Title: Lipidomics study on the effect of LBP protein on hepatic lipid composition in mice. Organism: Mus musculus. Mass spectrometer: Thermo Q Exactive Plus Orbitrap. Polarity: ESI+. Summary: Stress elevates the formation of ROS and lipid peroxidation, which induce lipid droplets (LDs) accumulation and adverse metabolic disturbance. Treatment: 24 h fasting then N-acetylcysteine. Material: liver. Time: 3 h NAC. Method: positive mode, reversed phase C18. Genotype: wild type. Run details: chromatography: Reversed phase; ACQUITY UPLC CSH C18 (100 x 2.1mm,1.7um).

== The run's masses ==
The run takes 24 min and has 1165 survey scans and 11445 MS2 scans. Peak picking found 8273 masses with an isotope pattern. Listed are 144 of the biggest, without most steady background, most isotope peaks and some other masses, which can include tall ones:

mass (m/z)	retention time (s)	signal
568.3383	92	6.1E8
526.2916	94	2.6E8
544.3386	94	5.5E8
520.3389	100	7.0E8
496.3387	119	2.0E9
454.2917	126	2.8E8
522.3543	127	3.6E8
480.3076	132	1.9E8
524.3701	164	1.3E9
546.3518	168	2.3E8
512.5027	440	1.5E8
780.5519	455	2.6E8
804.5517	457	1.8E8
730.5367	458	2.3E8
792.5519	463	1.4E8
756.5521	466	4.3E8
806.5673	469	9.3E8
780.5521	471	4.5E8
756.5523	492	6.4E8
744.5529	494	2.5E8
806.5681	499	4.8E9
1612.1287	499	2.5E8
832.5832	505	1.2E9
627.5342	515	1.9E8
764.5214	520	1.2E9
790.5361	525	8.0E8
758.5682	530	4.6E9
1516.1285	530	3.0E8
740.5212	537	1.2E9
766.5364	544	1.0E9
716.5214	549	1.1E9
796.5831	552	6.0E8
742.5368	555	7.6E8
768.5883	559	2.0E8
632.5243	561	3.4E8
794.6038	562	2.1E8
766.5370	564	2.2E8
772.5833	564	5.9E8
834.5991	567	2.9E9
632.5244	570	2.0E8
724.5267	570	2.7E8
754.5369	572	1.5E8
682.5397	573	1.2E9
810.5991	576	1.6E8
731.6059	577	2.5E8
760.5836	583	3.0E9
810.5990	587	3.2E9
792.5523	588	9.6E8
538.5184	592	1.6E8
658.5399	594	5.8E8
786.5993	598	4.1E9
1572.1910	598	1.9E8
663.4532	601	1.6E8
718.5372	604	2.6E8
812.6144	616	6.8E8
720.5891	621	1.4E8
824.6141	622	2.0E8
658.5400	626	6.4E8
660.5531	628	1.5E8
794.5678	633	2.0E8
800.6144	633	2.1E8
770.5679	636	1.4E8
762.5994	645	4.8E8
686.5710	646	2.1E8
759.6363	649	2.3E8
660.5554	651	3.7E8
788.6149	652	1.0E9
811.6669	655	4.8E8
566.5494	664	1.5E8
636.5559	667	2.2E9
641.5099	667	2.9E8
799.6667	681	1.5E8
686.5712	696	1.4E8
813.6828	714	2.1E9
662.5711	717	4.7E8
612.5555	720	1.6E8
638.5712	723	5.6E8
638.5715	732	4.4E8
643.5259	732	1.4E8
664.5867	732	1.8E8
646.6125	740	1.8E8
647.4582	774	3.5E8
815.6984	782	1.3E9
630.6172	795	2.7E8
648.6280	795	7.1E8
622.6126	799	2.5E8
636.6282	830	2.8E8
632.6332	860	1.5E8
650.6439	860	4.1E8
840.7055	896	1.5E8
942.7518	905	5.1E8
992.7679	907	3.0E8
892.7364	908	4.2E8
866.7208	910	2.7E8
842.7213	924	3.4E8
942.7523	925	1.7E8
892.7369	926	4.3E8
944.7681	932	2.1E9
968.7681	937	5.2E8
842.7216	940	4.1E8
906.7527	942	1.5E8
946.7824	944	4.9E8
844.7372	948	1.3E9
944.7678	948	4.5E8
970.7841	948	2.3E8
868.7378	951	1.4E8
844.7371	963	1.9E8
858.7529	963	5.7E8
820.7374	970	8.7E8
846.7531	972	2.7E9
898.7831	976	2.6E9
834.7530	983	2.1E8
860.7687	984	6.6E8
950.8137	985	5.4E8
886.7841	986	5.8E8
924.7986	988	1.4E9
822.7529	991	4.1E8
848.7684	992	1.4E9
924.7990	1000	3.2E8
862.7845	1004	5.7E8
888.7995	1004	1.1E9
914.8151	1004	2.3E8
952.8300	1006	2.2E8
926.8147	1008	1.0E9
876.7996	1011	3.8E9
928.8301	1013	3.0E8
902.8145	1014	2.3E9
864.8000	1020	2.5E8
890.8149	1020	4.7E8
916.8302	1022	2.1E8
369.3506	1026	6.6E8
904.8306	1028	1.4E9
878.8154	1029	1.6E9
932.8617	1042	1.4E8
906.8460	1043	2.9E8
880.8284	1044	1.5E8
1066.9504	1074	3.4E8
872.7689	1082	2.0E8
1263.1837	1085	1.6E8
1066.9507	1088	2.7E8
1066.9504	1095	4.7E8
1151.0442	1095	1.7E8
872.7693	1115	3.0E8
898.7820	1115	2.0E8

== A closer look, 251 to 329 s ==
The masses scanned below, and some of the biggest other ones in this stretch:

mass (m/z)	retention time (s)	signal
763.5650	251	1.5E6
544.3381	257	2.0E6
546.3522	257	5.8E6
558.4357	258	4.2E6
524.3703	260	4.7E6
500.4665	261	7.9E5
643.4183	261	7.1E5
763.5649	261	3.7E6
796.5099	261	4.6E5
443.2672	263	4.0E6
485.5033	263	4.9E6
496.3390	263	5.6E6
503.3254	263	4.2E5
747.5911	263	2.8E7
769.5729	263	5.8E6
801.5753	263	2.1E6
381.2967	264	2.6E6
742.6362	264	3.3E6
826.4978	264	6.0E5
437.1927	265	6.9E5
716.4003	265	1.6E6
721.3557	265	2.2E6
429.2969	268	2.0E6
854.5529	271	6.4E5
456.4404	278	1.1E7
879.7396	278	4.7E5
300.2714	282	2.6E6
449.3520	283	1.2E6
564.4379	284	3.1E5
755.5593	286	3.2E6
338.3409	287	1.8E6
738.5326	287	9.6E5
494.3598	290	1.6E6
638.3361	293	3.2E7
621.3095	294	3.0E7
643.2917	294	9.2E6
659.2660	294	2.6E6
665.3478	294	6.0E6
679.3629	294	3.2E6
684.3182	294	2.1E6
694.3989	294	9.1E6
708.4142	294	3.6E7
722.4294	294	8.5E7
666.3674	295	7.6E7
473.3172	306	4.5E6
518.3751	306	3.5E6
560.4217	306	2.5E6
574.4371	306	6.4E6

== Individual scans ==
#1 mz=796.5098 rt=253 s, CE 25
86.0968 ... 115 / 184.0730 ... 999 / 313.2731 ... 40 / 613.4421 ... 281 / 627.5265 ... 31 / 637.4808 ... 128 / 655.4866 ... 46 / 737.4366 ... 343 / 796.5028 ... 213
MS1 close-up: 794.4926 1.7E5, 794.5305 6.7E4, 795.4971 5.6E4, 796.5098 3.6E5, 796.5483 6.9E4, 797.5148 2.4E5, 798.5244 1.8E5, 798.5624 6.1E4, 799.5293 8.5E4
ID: Probably PS 37:5, C43H74NO10P, as [M+H]+.
Peak formulas, by exact mass:
655.4866 C41H68O4P+ loss of C2H7NO6
637.4808 C34H70O8P+ loss of C9H5NO2
184.0730 C5H15NO4P+
86.0968 C5H12N+

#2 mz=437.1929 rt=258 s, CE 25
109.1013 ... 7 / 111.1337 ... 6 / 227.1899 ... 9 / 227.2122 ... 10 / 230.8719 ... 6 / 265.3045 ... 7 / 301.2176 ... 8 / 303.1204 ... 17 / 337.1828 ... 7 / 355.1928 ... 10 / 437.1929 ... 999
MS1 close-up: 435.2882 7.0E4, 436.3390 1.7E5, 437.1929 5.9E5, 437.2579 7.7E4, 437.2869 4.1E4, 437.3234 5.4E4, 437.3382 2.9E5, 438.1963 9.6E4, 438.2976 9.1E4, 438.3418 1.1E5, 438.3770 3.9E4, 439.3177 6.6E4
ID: Best ion formula, uncertain: C24H30NaO6+. This scan alone may not settle the call.

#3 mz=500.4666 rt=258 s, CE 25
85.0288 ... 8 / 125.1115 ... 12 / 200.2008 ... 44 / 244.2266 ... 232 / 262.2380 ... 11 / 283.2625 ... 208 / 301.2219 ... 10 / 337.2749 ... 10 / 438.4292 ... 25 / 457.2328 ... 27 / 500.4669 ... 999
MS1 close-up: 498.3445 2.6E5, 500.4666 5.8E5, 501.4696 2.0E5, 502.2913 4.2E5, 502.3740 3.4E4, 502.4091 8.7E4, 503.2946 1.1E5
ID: Likely formula C30H61NO4 ([M+H]+, ion C30H62NO4+).
Ranked candidates for C30H61NO4 [M+H]+:
CCCCCCCCCCCCCCCC(=O)OCCN(CCCCCCCC)CCOCCO (in silico) (0.20)
none of these (0.80)
Peak formulas, by exact mass:
500.4669 C30H62NO4+ (precursor)
283.2625 C18H35O2+
262.2380 C14H32NO3+
244.2266 C14H30NO2+
200.2008 C12H26NO+

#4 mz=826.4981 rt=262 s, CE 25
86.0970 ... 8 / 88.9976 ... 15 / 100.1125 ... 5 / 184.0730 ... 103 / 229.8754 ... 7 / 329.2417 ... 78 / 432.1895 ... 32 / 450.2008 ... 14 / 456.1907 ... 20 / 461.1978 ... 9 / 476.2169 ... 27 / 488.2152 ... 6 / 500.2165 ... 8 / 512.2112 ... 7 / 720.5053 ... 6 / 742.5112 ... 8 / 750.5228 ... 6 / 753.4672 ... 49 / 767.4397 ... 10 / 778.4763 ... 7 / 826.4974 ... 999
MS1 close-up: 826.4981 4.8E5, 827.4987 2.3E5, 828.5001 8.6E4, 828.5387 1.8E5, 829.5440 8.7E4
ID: Best ion formula, uncertain: C42H78KNO10P+. This ion alone may not settle the call.

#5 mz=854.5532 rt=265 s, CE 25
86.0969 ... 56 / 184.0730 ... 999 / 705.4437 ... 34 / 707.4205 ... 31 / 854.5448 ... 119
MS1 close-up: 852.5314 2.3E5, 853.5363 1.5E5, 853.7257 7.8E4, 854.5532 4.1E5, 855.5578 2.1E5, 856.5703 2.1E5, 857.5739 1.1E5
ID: Best ion formula, uncertain: C46H81NO11P+.
Peak formulas, by exact mass:
184.0730 C5H15NO4P+
86.0969 C5H12N+

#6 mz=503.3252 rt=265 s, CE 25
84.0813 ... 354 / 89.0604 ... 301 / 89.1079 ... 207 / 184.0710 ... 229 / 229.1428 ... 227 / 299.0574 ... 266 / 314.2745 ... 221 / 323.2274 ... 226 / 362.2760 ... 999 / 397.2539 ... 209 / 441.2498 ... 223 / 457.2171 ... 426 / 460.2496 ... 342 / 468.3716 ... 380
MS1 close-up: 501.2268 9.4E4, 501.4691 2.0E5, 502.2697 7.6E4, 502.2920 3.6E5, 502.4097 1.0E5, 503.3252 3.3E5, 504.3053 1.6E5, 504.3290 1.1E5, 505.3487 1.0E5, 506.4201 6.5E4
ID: Low-mass fragments fit 89.1079 C4H13N2+, 89.0604 C4H9O2+, 84.0813 C5H10N+. No formula scored well. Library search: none.

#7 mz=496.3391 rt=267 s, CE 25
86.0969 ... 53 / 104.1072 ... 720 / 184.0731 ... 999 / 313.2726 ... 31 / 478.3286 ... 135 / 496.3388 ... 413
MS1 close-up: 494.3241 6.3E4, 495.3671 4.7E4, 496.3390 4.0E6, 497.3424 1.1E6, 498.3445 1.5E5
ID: lysophosphatidylcholine; LPC 16:0; C24H50NO7P; [M+H]+.
Peak formulas, by exact mass:
496.3388 C24H51NO7P+ (precursor)
478.3286 C24H49NO6P+ loss of H2O
184.0731 C5H15NO4P+
104.1072 C5H14NO+
86.0969 C5H12N+

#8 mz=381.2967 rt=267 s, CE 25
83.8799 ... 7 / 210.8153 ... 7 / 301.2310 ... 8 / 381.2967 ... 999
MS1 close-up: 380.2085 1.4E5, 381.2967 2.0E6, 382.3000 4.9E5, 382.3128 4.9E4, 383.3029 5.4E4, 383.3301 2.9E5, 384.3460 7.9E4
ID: Best ion formula, uncertain: C21H42NaO4+. This scan alone may not settle the call.

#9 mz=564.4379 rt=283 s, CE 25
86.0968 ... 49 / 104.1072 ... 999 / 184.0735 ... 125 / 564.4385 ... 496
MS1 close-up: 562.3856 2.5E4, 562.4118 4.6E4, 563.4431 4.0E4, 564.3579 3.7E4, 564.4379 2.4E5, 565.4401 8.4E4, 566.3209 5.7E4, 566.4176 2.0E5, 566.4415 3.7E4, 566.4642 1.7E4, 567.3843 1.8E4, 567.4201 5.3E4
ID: Likely formula C30H62NO6P ([M+H]+, ion C30H63NO6P+). Class: Glycerophospholipids.
Peak formulas, by exact mass:
564.4385 C30H63NO6P+ (precursor)
184.0735 C5H15NO4P+
104.1072 C5H14NO+
86.0968 C5H12N+

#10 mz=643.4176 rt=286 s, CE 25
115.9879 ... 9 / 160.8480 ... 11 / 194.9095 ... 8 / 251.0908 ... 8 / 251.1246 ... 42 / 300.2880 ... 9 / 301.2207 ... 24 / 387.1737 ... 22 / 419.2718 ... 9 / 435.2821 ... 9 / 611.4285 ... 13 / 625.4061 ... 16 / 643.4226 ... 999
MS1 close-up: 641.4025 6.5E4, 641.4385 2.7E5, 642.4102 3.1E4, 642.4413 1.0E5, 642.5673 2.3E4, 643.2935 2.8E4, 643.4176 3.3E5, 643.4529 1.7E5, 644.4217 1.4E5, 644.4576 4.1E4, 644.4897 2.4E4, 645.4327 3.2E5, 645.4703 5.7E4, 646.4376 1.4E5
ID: Best ion formula, uncertain: C36H60NaO8+.

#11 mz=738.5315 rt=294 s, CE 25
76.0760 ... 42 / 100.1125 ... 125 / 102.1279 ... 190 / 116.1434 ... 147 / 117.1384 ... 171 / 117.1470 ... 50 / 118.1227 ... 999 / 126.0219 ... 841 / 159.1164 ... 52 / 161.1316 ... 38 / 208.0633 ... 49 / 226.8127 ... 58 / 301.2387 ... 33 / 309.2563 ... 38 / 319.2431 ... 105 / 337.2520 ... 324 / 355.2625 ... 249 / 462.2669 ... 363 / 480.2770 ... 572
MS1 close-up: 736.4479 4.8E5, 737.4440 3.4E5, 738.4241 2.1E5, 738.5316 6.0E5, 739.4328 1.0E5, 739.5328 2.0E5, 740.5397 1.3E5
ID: Low-mass fragments fit 118.1227 C6H16NO+, 117.1384 C6H17N2+, 116.1434 C7H18N+, 102.1279 C6H16N+, 100.1125 C6H14N+. No formula scored well. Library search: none.

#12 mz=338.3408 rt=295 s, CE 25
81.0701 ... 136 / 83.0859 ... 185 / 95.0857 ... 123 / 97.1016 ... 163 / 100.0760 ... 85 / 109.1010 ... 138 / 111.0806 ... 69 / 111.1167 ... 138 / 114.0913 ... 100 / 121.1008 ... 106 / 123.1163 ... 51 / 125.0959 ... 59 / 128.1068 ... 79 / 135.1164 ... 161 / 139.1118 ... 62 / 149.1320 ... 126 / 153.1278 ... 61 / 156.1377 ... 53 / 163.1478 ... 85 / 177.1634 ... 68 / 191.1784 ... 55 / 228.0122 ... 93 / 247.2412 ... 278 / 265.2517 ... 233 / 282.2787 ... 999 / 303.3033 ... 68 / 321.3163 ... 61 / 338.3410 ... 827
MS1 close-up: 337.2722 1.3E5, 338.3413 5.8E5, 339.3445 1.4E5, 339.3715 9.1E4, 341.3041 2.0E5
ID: Likely formula C22H43NO ([M+H]+, ion C22H44NO+).
Ranked candidates for C22H43NO [M+H]+:
N-tert-butyloctadec-9-enamide, CCCCCCCCC=CCCCCCCCC(=O)NC(C)(C)C (0.12)
none of these (0.88)
Peak formulas, by exact mass:
338.3410 C22H44NO+ (precursor)
321.3163 C22H41O+ loss of NH3
282.2787 C18H36NO+ loss of C4H8
177.1634 C13H21+
163.1478 C12H19+
156.1377 C9H18NO+ loss of C13H26
153.1278 C10H17O+ loss of C12H27N
149.1320 C11H17+
139.1118 C9H15O+ loss of C13H29N
135.1164 C10H15+
128.1068 C7H14NO+
125.0959 C8H13O+
123.1163 C9H15+
121.1008 C9H13+
114.0913 C6H12NO+
111.1167 C8H15+
111.0806 C7H11O+
109.1010 C8H13+
100.0760 C5H10NO+
97.1016 C7H13+
95.0857 C7H11+
83.0859 C6H11+
81.0701 C6H9+

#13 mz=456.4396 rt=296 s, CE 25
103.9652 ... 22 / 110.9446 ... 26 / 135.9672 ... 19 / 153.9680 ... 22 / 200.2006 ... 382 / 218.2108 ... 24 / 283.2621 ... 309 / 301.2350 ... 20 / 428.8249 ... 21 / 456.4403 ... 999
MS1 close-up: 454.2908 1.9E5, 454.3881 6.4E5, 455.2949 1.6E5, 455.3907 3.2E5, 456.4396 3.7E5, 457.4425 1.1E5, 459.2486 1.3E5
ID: Ion formula C28H58NO3+; adduct and structure open. This scan alone may not settle the call.
Peak formulas, by exact mass:
456.4403 C28H58NO3+ (precursor)
200.2006 C12H26NO+

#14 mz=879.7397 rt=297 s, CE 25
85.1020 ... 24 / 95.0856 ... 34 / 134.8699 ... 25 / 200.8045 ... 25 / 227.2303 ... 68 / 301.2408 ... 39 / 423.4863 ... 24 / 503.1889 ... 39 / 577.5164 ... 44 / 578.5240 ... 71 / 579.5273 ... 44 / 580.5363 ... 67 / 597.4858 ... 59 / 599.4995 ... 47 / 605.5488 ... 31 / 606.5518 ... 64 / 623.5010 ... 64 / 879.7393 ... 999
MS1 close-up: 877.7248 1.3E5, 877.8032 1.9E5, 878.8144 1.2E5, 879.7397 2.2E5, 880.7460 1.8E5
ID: Ion formula C55H100NaO6+; adduct and structure open. This scan alone may not settle the call.

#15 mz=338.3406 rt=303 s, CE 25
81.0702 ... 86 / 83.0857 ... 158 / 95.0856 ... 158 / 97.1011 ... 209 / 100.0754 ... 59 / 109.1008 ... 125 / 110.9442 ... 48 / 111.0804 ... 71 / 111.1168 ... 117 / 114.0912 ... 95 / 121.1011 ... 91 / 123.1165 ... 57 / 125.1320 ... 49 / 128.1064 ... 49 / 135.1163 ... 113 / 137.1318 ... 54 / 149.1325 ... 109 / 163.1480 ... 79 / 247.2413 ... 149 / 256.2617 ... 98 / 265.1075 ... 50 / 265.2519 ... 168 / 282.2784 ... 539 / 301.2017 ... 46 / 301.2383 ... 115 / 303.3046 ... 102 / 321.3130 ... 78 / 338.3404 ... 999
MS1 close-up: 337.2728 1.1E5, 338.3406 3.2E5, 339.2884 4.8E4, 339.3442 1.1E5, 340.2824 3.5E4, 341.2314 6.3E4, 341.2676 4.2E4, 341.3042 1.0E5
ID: Precursor loses H2O + NH3 to 303.3046, C4H8 to 282.2784. Low-mass fragments fit 123.1165 C9H15+, 121.1011 C9H13+, 111.1168 C8H15+, 109.1008 C8H13+, 97.1011 C7H13+, 95.0856 C7H11+, 83.0857 C6H11+, 81.0702 C6H9+. No formula scored well. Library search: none.

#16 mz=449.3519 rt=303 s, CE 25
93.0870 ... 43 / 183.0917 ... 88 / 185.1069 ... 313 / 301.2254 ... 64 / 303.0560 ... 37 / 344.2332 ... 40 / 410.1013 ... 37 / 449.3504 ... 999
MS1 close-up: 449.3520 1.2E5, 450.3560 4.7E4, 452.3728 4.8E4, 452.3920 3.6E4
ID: Tentative formulas, best first: C30H45N2O+ 0.57. The first would be C30H44N2O as [M+H]+. Under C30H45N2O+: peaks explained: 185.1069 C12H13N2+, 183.0917 C12H11N2+. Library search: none.

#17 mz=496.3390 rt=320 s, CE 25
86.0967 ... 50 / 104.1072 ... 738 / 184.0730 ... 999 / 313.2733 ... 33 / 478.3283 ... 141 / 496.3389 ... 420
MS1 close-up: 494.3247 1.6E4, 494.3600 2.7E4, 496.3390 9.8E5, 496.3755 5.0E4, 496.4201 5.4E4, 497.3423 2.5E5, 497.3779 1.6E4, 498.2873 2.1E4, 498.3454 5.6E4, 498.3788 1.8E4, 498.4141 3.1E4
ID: Level 3: LPC 16:0 | C24H50NO7P | [M+H]+.
Peak formulas, by exact mass:
496.3389 C24H51NO7P+ (precursor)
478.3283 C24H49NO6P+ loss of H2O
184.0730 C5H15NO4P+
104.1072 C5H14NO+
86.0967 C5H12N+

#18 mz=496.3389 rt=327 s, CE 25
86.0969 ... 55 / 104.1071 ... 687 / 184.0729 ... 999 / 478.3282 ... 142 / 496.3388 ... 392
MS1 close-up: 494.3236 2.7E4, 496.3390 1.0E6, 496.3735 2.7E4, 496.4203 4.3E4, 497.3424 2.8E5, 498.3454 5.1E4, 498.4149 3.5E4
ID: LPC 16:0, C24H50NO7P, [M+H]+; lysophosphatidylcholine by its class-specific fragments.
Peak formulas, by exact mass:
496.3388 C24H51NO7P+ (precursor)
478.3282 C24H49NO6P+ loss of H2O
184.0729 C5H15NO4P+
104.1071 C5H14NO+
86.0969 C5H12N+

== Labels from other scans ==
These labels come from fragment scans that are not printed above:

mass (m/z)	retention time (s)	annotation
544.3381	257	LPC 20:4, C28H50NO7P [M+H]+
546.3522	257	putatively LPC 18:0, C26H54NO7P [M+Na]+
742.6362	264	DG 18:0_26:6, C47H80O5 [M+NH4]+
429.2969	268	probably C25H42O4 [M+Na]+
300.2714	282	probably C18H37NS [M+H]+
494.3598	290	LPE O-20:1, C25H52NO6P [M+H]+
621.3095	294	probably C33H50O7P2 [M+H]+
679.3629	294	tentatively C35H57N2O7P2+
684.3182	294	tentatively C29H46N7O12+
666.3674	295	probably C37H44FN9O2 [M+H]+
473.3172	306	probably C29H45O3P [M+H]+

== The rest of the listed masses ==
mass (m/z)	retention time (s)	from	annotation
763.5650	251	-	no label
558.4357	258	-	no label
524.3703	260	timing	probably [M+H]+ of the molecule that gives 546.3522 (putatively LPC 18:0)
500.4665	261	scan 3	probably C30H61NO4 [M+H]+
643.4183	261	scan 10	tentatively C36H60NaO8+
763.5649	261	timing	probably [M+K]+ of the molecule that gives 742.6362 (DG 18:0_26:6)
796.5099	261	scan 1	likely PS 37:5, C43H74NO10P [M+H]+
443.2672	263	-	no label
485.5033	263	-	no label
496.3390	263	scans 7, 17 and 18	LPC 16:0, C24H50NO7P [M+H]+
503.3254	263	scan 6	no label
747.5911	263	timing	probably [M+Na]+ of the molecule that gives 742.6362 (DG 18:0_26:6)
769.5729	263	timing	probably [M+2Na-H]+ of the molecule that gives 742.6362 (DG 18:0_26:6)
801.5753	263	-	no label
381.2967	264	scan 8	tentatively C21H42NaO4+
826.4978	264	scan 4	tentatively C42H78KNO10P+
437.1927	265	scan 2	tentatively C24H30NaO6+
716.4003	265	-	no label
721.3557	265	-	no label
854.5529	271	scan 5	tentatively C46H81NO11P+
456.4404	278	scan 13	probably C28H58NO3+
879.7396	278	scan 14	probably C55H100NaO6+
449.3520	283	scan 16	no label
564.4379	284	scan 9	probably C30H62NO6P [M+H]+
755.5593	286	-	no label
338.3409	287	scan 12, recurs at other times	probably C22H43NO [M+H]+ (perhaps background, or a peak's tail)
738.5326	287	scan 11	no label
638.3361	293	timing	probably [M+NH4]+ of the molecule that gives 621.3095 (C33H50O7P2)
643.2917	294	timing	probably [M+Na]+ of the molecule that gives 621.3095 (C33H50O7P2)
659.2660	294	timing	probably [M+K]+ of the molecule that gives 621.3095 (C33H50O7P2)
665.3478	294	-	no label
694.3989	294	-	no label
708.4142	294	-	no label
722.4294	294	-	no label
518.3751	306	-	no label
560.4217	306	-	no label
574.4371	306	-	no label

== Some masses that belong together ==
- At 257 s, 2 masses probably come from one molecule, putatively LPC 18:0 (C26H54NO7P): 546.3522 [M+Na]+ and 524.3703 [M+H]+.
- At 264 s, 4 masses probably come from one molecule, DG 18:0_26:6 (C47H80O5): 742.6362 [M+NH4]+, 747.5911 [M+Na]+, 763.5649 [M+K]+ and 769.5729 [M+2Na-H]+.
- At 294 s, 4 masses probably come from one molecule, C33H50O7P2: 621.3095 [M+H]+, 643.2917 [M+Na]+, 638.3361 [M+NH4]+ and 659.2660 [M+K]+.